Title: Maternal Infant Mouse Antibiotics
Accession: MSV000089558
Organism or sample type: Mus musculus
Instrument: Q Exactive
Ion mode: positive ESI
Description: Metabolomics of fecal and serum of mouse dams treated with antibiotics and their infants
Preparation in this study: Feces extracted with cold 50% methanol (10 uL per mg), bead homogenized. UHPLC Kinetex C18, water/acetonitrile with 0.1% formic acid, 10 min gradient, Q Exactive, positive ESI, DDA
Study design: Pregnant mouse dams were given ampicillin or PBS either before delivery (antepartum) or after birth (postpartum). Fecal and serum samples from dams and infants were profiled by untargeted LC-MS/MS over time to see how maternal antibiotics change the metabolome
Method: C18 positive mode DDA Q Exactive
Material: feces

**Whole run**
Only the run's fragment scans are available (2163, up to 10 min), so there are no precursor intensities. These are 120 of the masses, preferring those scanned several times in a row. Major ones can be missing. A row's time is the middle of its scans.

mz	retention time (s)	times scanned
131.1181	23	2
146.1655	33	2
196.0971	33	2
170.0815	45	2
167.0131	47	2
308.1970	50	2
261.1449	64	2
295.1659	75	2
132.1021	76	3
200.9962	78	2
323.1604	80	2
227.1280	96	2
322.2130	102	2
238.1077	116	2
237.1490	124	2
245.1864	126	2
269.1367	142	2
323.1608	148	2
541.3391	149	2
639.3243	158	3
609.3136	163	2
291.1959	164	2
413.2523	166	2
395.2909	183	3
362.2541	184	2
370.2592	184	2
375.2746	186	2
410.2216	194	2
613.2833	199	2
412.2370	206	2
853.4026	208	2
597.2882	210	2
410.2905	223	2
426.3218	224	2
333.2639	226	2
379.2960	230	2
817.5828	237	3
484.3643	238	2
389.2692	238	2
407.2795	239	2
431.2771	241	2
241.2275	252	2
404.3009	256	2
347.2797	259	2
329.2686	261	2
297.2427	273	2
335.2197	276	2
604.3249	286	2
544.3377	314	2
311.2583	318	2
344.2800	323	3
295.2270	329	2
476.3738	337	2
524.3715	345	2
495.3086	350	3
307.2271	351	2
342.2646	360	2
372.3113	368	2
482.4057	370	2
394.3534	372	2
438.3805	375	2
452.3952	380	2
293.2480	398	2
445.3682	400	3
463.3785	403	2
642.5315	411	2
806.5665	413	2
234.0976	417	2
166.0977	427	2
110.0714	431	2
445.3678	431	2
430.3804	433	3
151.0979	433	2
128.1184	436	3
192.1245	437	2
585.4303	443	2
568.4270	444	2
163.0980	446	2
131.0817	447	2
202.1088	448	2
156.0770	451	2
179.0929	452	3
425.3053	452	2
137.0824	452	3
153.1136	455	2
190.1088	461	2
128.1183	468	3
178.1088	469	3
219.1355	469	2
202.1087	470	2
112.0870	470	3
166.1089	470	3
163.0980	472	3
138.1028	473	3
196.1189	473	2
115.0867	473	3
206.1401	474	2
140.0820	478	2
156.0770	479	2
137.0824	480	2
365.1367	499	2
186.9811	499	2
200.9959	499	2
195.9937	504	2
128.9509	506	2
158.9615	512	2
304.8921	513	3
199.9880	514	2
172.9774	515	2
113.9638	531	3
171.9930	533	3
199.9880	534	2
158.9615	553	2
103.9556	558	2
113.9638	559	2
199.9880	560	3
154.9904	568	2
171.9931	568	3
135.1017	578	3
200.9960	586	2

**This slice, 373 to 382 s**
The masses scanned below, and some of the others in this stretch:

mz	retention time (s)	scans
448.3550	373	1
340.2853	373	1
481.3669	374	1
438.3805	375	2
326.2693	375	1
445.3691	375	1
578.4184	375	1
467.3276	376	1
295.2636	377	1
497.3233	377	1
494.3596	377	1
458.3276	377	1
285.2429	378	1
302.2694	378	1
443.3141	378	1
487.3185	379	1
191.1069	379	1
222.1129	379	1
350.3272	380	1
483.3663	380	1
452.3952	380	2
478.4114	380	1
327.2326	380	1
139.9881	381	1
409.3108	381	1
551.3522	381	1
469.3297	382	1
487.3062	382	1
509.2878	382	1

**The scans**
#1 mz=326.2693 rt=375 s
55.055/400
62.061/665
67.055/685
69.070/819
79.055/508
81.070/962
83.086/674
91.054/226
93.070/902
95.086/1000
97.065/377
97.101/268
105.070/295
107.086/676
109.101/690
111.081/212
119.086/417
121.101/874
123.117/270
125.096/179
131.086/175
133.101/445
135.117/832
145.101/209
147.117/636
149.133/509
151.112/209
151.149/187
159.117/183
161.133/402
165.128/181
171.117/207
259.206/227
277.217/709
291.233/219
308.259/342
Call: Composition C19H36NO3+; not identified further. Estimated probability 1.00.
Annotated peaks: 55.055 = C4H7+ | 67.055 = C5H7+ | 69.070 = C5H9+ | 79.055 = C6H7+ | 81.070 = C6H9+ | 83.086 = C6H11+ | 91.054 = C7H7+ | 93.070 = C7H9+ | 95.086 = C7H11+ | 97.065 = C6H9O+ | 97.101 = C7H13+ | 105.070 = C8H9+ | 107.086 = C8H11+ | 109.101 = C8H13+ | 111.081 = C7H11O+ | 119.086 = C9H11+ | 123.117 = C9H15+ | 125.096 = C8H13O+ | 131.086 = C10H11+ | 133.101 = C10H13+ | 135.117 = C10H15+ | 145.101 = C11H13+ | 147.117 = C11H15+ | 149.133 = C11H17+ | 151.112 = C10H15O+ | 151.149 = C11H19+ | 159.117 = C12H15+ | 161.133 = C12H17+ | 165.128 = C11H17O+ | 171.117 = C13H15+ | 259.206 = C18H27O+ | 277.217 = C18H29O2+ | 291.233 = C19H31O2+ loss of H2O + NH3 | 308.259 = C19H34NO2+ loss of H2O

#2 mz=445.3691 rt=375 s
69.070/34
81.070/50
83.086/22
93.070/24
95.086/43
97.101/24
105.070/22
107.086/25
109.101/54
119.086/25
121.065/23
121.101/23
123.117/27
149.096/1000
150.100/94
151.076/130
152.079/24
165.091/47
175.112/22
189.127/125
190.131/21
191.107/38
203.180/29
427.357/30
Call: Ion formula probably C29H49O3+. Estimated probability 0.67. Likely class: Prenol lipids.
Annotated peaks: 81.070 = C6H9+ | 95.086 = C7H11+ | 109.101 = C8H13+ | 149.096 = C10H13O+ | 151.076 = C9H11O2+ | 165.091 = C10H13O2+ | 189.127 = C13H17O+

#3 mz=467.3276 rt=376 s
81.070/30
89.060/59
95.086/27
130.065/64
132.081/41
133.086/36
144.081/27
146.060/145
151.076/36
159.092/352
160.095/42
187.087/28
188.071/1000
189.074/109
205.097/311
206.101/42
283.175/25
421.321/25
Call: Composition C29H43N2O3+; not identified further. Estimated probability 1.00. Likely class: Carboxylic acids and derivatives.
Annotated peaks: 130.065 = C9H8N+ | 132.081 = C9H10N+ | 146.060 = C9H8NO+ | 159.092 = C10H11N2+ | 188.071 = C11H10NO2+ | 205.097 = C11H13N2O2+

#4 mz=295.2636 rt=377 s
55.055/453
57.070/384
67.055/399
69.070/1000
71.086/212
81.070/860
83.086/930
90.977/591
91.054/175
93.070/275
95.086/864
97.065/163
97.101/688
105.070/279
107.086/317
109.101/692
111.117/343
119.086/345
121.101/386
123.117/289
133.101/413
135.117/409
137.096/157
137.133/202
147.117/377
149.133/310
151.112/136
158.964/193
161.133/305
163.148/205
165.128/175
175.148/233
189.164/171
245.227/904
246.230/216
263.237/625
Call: Tentatively the lipid FA 18:1;O methyl ester (C19H36O3, [M+H-H2O]+). Estimated probability 0.66.
Annotated peaks: 55.055 = C4H7+ | 57.070 = C4H9+ | 67.055 = C5H7+ | 69.070 = C5H9+ | 71.086 = C5H11+ | 81.070 = C6H9+ | 83.086 = C6H11+ | 91.054 = C7H7+ | 93.070 = C7H9+ | 95.086 = C7H11+ | 97.065 = C6H9O+ | 97.101 = C7H13+ | 105.070 = C8H9+ | 107.086 = C8H11+ | 109.101 = C8H13+ | 111.117 = C8H15+ | 119.086 = C9H11+ | 123.117 = C9H15+ | 133.101 = C10H13+ | 135.117 = C10H15+ | 137.096 = C9H13O+ | 137.133 = C10H17+ | 147.117 = C11H15+ | 149.133 = C11H17+ | 151.112 = C10H15O+ | 161.133 = C12H17+ | 163.148 = C12H19+ | 165.128 = C11H17O+ | 245.227 = C18H29+ | 263.237 = C18H31O+ loss of CH4O

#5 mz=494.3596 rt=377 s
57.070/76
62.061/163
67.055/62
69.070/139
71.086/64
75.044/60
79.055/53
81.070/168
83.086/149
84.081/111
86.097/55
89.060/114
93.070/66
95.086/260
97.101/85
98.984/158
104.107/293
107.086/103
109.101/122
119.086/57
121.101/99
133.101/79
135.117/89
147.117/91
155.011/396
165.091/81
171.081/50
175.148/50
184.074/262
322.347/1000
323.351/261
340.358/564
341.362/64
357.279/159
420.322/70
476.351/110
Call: Ion formula probably C25H53NO6P+. Estimated probability 0.53.
Annotated peaks: 57.070 = C4H9+ | 62.061 = C2H8NO+ | 67.055 = C5H7+ | 69.070 = C5H9+ | 71.086 = C5H11+ | 75.044 = C3H7O2+ | 79.055 = C6H7+ | 81.070 = C6H9+ | 83.086 = C6H11+ | 84.081 = C5H10N+ | 86.097 = C5H12N+ | 93.070 = C7H9+ | 95.086 = C7H11+ | 97.101 = C7H13+ | 98.984 = H4O4P+ | 104.107 = C5H14NO+ | 107.086 = C8H11+ | 109.101 = C8H13+ | 119.086 = C9H11+ | 133.101 = C10H13+ | 135.117 = C10H15+ | 147.117 = C11H15+ | 155.011 = C3H8O5P+ | 165.091 = C10H13O2+ | 171.081 = C12H11O+ | 175.148 = C13H19+ | 184.074 = C5H15NO4P+ | 322.347 = C22H44N+ | 340.358 = C22H46NO+ | 357.279 = C24H37O2+ | 476.351 = C25H51NO5P+ loss of H2O

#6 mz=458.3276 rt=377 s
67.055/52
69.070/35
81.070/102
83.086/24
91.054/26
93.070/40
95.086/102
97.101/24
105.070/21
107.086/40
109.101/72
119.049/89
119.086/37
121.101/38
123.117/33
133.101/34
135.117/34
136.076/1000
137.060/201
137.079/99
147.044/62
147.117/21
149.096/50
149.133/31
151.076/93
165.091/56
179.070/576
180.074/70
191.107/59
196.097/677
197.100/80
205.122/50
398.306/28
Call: Level 3: related to FA 18:2 amide of tyrosine, with +CH2 (+14.0157 Da). 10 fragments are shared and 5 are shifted. Formula C28H43NO4, [M+H]+. Suggests one more CH2 (methylated form or homolog). Treat the relationship as a lead only.
Annotated peaks: 81.070 = C6H9+ | 91.054 = C7H7+ | 93.070 = C7H9+ | 95.086 = C7H11+ | 105.070 = C8H9+ | 107.086 = C8H11+ | 109.101 = C8H13+ | 119.049 = C8H7O+ | 119.086 = C9H11+ | 123.117 = C9H15+ | 133.101 = C10H13+ | 135.117 = C10H15+ | 136.076 = C8H10NO+ | 137.060 = C8H9O2+ | 147.044 = C9H7O2+ | 147.117 = C11H15+ | 179.070 = C10H11O3+ | 196.097 = C10H14NO3+

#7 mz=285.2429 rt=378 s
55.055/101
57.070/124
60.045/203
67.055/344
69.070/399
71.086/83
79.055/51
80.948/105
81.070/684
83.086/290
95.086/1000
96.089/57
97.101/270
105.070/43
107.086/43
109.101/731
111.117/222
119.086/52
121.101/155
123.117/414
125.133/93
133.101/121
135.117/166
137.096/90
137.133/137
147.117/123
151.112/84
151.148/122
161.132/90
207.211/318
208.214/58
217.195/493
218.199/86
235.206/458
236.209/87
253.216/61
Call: Composition C17H33O3+; not identified further. Estimated probability 1.00.
Annotated peaks: 55.055 = C4H7+ | 57.070 = C4H9+ | 67.055 = C5H7+ | 69.070 = C5H9+ | 71.086 = C5H11+ | 79.055 = C6H7+ | 81.070 = C6H9+ | 83.086 = C6H11+ | 95.086 = C7H11+ | 97.101 = C7H13+ | 105.070 = C8H9+ | 107.086 = C8H11+ | 109.101 = C8H13+ | 111.117 = C8H15+ | 119.086 = C9H11+ | 123.117 = C9H15+ | 125.133 = C9H17+ | 133.101 = C10H13+ | 135.117 = C10H15+ | 137.096 = C9H13O+ | 137.133 = C10H17+ | 147.117 = C11H15+ | 151.112 = C10H15O+ | 151.148 = C11H19+ | 207.211 = C15H27+ loss of C2H6O3 | 217.195 = C16H25+ | 235.206 = C16H27O+ | 253.216 = C16H29O2+ loss of CH4O

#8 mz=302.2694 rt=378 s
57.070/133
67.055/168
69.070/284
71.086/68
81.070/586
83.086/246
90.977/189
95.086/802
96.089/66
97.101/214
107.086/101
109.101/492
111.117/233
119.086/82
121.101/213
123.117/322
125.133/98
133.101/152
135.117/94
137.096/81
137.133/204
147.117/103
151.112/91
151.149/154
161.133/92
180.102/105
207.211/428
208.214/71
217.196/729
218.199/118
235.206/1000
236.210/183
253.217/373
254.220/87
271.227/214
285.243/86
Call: Ion C17H36NO3+, likely [M+NH4]+ of C17H32O3; structure open. Estimated probability 0.99.
Annotated peaks: 57.070 = C4H9+ | 67.055 = C5H7+ | 69.070 = C5H9+ | 71.086 = C5H11+ | 81.070 = C6H9+ | 83.086 = C6H11+ | 95.086 = C7H11+ | 97.101 = C7H13+ | 107.086 = C8H11+ | 109.101 = C8H13+ | 111.117 = C8H15+ | 119.086 = C9H11+ | 123.117 = C9H15+ | 125.133 = C9H17+ | 133.101 = C10H13+ | 135.117 = C10H15+ | 137.096 = C9H13O+ | 137.133 = C10H17+ | 147.117 = C11H15+ | 151.112 = C10H15O+ | 151.149 = C11H19+ | 161.133 = C12H17+ | 207.211 = C15H27+ | 217.196 = C16H25+ | 235.206 = C16H27O+ | 253.217 = C16H29O2+ | 271.227 = C16H31O3+ loss of CH5N | 285.243 = C17H33O3+ loss of NH3

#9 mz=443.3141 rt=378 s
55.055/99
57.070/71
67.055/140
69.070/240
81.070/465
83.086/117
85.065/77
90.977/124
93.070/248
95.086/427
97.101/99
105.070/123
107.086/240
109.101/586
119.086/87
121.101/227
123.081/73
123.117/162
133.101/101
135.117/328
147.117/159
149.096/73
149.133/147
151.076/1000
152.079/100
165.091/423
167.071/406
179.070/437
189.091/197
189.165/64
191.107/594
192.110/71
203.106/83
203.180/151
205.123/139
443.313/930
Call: Ion formula probably C26H44NaO4+. This ion alone may not settle the call. Estimated probability 0.68.
Annotated peaks: 55.055 = C4H7+ | 57.070 = C4H9+ | 67.055 = C5H7+ | 69.070 = C5H9+ | 81.070 = C6H9+ | 83.086 = C6H11+ | 85.065 = C5H9O+ | 93.070 = C7H9+ | 95.086 = C7H11+ | 97.101 = C7H13+ | 105.070 = C8H9+ | 107.086 = C8H11+ | 109.101 = C8H13+ | 119.086 = C9H11+ | 123.081 = C8H11O+ | 123.117 = C9H15+ | 133.101 = C10H13+ | 135.117 = C10H15+ | 147.117 = C11H15+ | 149.096 = C10H13O+ | 149.133 = C11H17+ | 151.076 = C9H11O2+ | 165.091 = C10H13O2+ | 167.071 = C9H11O3+ | 179.070 = C10H11O3+ | 189.091 = C12H13O2+ | 189.165 = C14H21+ | 191.107 = C12H15O2+ | 203.106 = C13H15O2+ | 203.180 = C15H23+ | 205.123 = C13H17O2+ | 443.313 = C26H44NaO4+ (precursor)

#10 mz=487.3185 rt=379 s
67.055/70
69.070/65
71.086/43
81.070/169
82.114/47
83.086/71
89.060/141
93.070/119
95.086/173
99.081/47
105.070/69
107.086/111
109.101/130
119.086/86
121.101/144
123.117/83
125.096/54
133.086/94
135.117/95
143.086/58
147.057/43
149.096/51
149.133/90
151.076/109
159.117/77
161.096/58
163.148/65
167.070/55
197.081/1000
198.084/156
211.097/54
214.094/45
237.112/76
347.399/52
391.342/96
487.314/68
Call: Ranked ion formulas (unconfirmed): C26H48O6P+, score 0.56. The first would be C26H47O6P as [M+H]+. Under C26H48O6P+: peaks explained: 167.070 C9H11O3+, 163.148 C12H19+, 161.096 C11H13O+, 159.117 C12H15+, 151.076 C9H11O2+, 149.133 C11H17+, 149.096 C10H13O+, 143.086 C11H11+, 135.117 C10H15+, 125.096 C8H13O+, 123.117 C9H15+, 119.086 C9H11+, 109.101 C8H13+, 107.086 C8H11+, 105.070 C8H9+, 99.081 C6H11O+, 95.086 C7H11+, 93.070 C7H9+, 83.086 C6H11+, 81.070 C6H9+, 71.086 C5H11+, 69.070 C5H9+, 67.055 C5H7+.

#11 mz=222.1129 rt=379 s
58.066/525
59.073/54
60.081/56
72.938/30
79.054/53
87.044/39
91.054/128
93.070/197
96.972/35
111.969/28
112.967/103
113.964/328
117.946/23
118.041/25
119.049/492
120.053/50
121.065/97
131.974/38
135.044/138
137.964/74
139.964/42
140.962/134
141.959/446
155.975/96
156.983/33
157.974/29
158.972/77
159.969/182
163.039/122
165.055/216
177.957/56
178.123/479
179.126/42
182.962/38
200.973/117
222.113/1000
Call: Composition C12H16NO3+; not identified further. Estimated probability 1.00.
Annotated peaks: 58.066 = C3H8N+ | 60.081 = C3H10N+ | 79.054 = C6H7+ | 87.044 = C4H7O2+ | 91.054 = C7H7+ | 93.070 = C7H9+ | 119.049 = C8H7O+ | 121.065 = C8H9O+ | 135.044 = C8H7O2+ loss of C4H9NO | 163.039 = C9H7O3+ loss of C3H9N | 165.055 = C9H9O3+ loss of C3H7N | 178.123 = C11H16NO+ loss of CO2 | 222.113 = C12H16NO3+ (precursor)

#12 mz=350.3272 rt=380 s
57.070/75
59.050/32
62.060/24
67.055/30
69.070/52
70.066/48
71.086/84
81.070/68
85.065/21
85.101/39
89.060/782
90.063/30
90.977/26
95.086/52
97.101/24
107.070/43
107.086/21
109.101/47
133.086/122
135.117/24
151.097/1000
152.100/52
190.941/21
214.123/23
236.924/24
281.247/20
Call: [M+NH4]+ of C19H40O4; a weak lead is 2-[2-(2-tridecoxyethoxy)ethoxy]ethanol, CCCCCCCCCCCCCOCCOCCOCCO or something close to it. Estimated probability 0.56. Likely class: Organooxygen compounds.
Annotated peaks: 57.070 = C4H9+ | 69.070 = C5H9+ | 71.086 = C5H11+ | 81.070 = C6H9+ | 95.086 = C7H11+ | 107.070 = C4H11O3+ | 109.101 = C8H13+ | 151.097 = C6H15O4+

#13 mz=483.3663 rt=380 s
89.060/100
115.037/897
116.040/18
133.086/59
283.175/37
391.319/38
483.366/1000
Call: Ion C26H52NaO6+, likely [M+Na]+ of C26H52O6; structure open. Estimated probability 0.87.
Annotated peaks: 115.037 = C3H8NaO3+ | 391.319 = C23H44NaO3+ loss of C3H8O3 | 483.366 = C26H52NaO6+ (precursor)

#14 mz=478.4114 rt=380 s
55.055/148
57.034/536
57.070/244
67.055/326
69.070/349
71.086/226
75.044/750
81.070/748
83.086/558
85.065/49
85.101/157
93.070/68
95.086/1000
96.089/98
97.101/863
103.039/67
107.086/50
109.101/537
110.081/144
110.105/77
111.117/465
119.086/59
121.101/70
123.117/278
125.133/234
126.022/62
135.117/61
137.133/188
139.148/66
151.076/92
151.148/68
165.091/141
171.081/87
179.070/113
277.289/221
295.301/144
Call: Comes out with scan 13, and together they fit one molecule, C26H52O6, as [M+Na]+ there and [M+NH4]+ here. So this ion is probably C26H56NO6+.
Annotated peaks: 55.055 = C4H7+ | 57.034 = C3H5O+ | 57.070 = C4H9+ | 67.055 = C5H7+ | 69.070 = C5H9+ | 71.086 = C5H11+ | 75.044 = C3H7O2+ | 81.070 = C6H9+ | 83.086 = C6H11+ | 85.065 = C5H9O+ | 85.101 = C6H13+ | 93.070 = C7H9+ | 95.086 = C7H11+ | 97.101 = C7H13+ | 103.039 = C4H7O3+ | 107.086 = C8H11+ | 109.101 = C8H13+ | 111.117 = C8H15+ | 119.086 = C9H11+ | 123.117 = C9H15+ | 125.133 = C9H17+ | 135.117 = C10H15+ | 137.133 = C10H17+ | 139.148 = C10H19+ | 151.076 = C9H11O2+ | 151.148 = C11H19+ | 165.091 = C10H13O2+

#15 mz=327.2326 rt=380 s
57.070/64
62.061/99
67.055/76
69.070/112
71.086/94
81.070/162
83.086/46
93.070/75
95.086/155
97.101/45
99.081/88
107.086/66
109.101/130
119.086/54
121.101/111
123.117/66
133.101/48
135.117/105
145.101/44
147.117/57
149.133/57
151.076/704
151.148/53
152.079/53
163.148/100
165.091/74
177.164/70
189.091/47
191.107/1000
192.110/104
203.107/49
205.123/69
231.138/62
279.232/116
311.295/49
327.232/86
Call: Ranked ion formulas (unconfirmed): C22H31O2+, score 0.87. Under C22H31O2+: fragment formulas: 231.138 C15H19O2+, 205.123 C13H17O2+, 203.107 C13H15O2+, 191.107 C12H15O2+, 189.091 C12H13O2+, 177.164 C13H21+, 165.091 C10H13O2+, 163.148 C12H19+, 151.148 C11H19+, 151.076 C9H11O2+, 149.133 C11H17+, 147.117 C11H15+, 145.101 C11H13+, 135.117 C10H15+, 133.101 C10H13+, 123.117 C9H15+, 119.086 C9H11+, 109.101 C8H13+, 107.086 C8H11+, 99.081 C6H11O+, 97.101 C7H13+, 95.086 C7H11+, 93.070 C7H9+, 83.086 C6H11+, 81.070 C6H9+, 71.086 C5H11+, 69.070 C5H9+, 67.055 C5H7+, 57.070 C4H9+. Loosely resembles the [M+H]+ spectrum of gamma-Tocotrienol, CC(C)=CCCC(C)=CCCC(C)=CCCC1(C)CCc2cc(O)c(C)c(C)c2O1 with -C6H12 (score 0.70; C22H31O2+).

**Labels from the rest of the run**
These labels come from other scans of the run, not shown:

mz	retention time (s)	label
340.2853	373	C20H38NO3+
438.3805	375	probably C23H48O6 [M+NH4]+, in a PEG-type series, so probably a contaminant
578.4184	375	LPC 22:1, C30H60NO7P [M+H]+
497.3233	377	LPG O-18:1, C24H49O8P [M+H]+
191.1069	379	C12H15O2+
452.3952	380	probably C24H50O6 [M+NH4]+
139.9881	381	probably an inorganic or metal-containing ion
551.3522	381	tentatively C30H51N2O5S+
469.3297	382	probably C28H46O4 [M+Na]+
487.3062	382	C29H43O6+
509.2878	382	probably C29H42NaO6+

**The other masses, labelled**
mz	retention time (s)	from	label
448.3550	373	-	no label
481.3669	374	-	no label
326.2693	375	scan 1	C19H36NO3+
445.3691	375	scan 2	tentatively C29H49O3+
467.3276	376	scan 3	C29H43N2O3+
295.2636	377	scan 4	tentatively FA 18:1;O methyl ester, C19H36O3 [M+H-H2O]+
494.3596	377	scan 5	tentatively C25H53NO6P+
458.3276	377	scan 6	probably C28H43NO4 [M+H]+
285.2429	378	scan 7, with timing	probably [M+H]+ of the molecule that gives 302.2694 (C17H32O3)
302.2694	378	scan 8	probably C17H32O3 [M+NH4]+
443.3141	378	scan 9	tentatively C26H44NaO4+
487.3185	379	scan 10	no label
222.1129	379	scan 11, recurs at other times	C12H16NO3+ (perhaps background, or a peak's tail)
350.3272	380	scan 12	tentatively 2-[2-(2-tridecoxyethoxy)ethoxy]ethanol or an isomer, C19H40O4 [M+NH4]+, usually a lab contaminant
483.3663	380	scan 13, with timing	probably [M+Na]+ of the molecule that gives 478.4114 (C26H52O6)
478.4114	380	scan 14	probably C26H52O6 [M+NH4]+
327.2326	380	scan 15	no label
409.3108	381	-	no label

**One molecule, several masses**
- At 378 s, 2 masses probably come from one molecule, C17H32O3: 302.2694 [M+NH4]+ and 285.2429 [M+H]+.
- At 380 s, 2 masses probably come from one molecule, C26H52O6: 478.4114 [M+NH4]+ and 483.3663 [M+Na]+.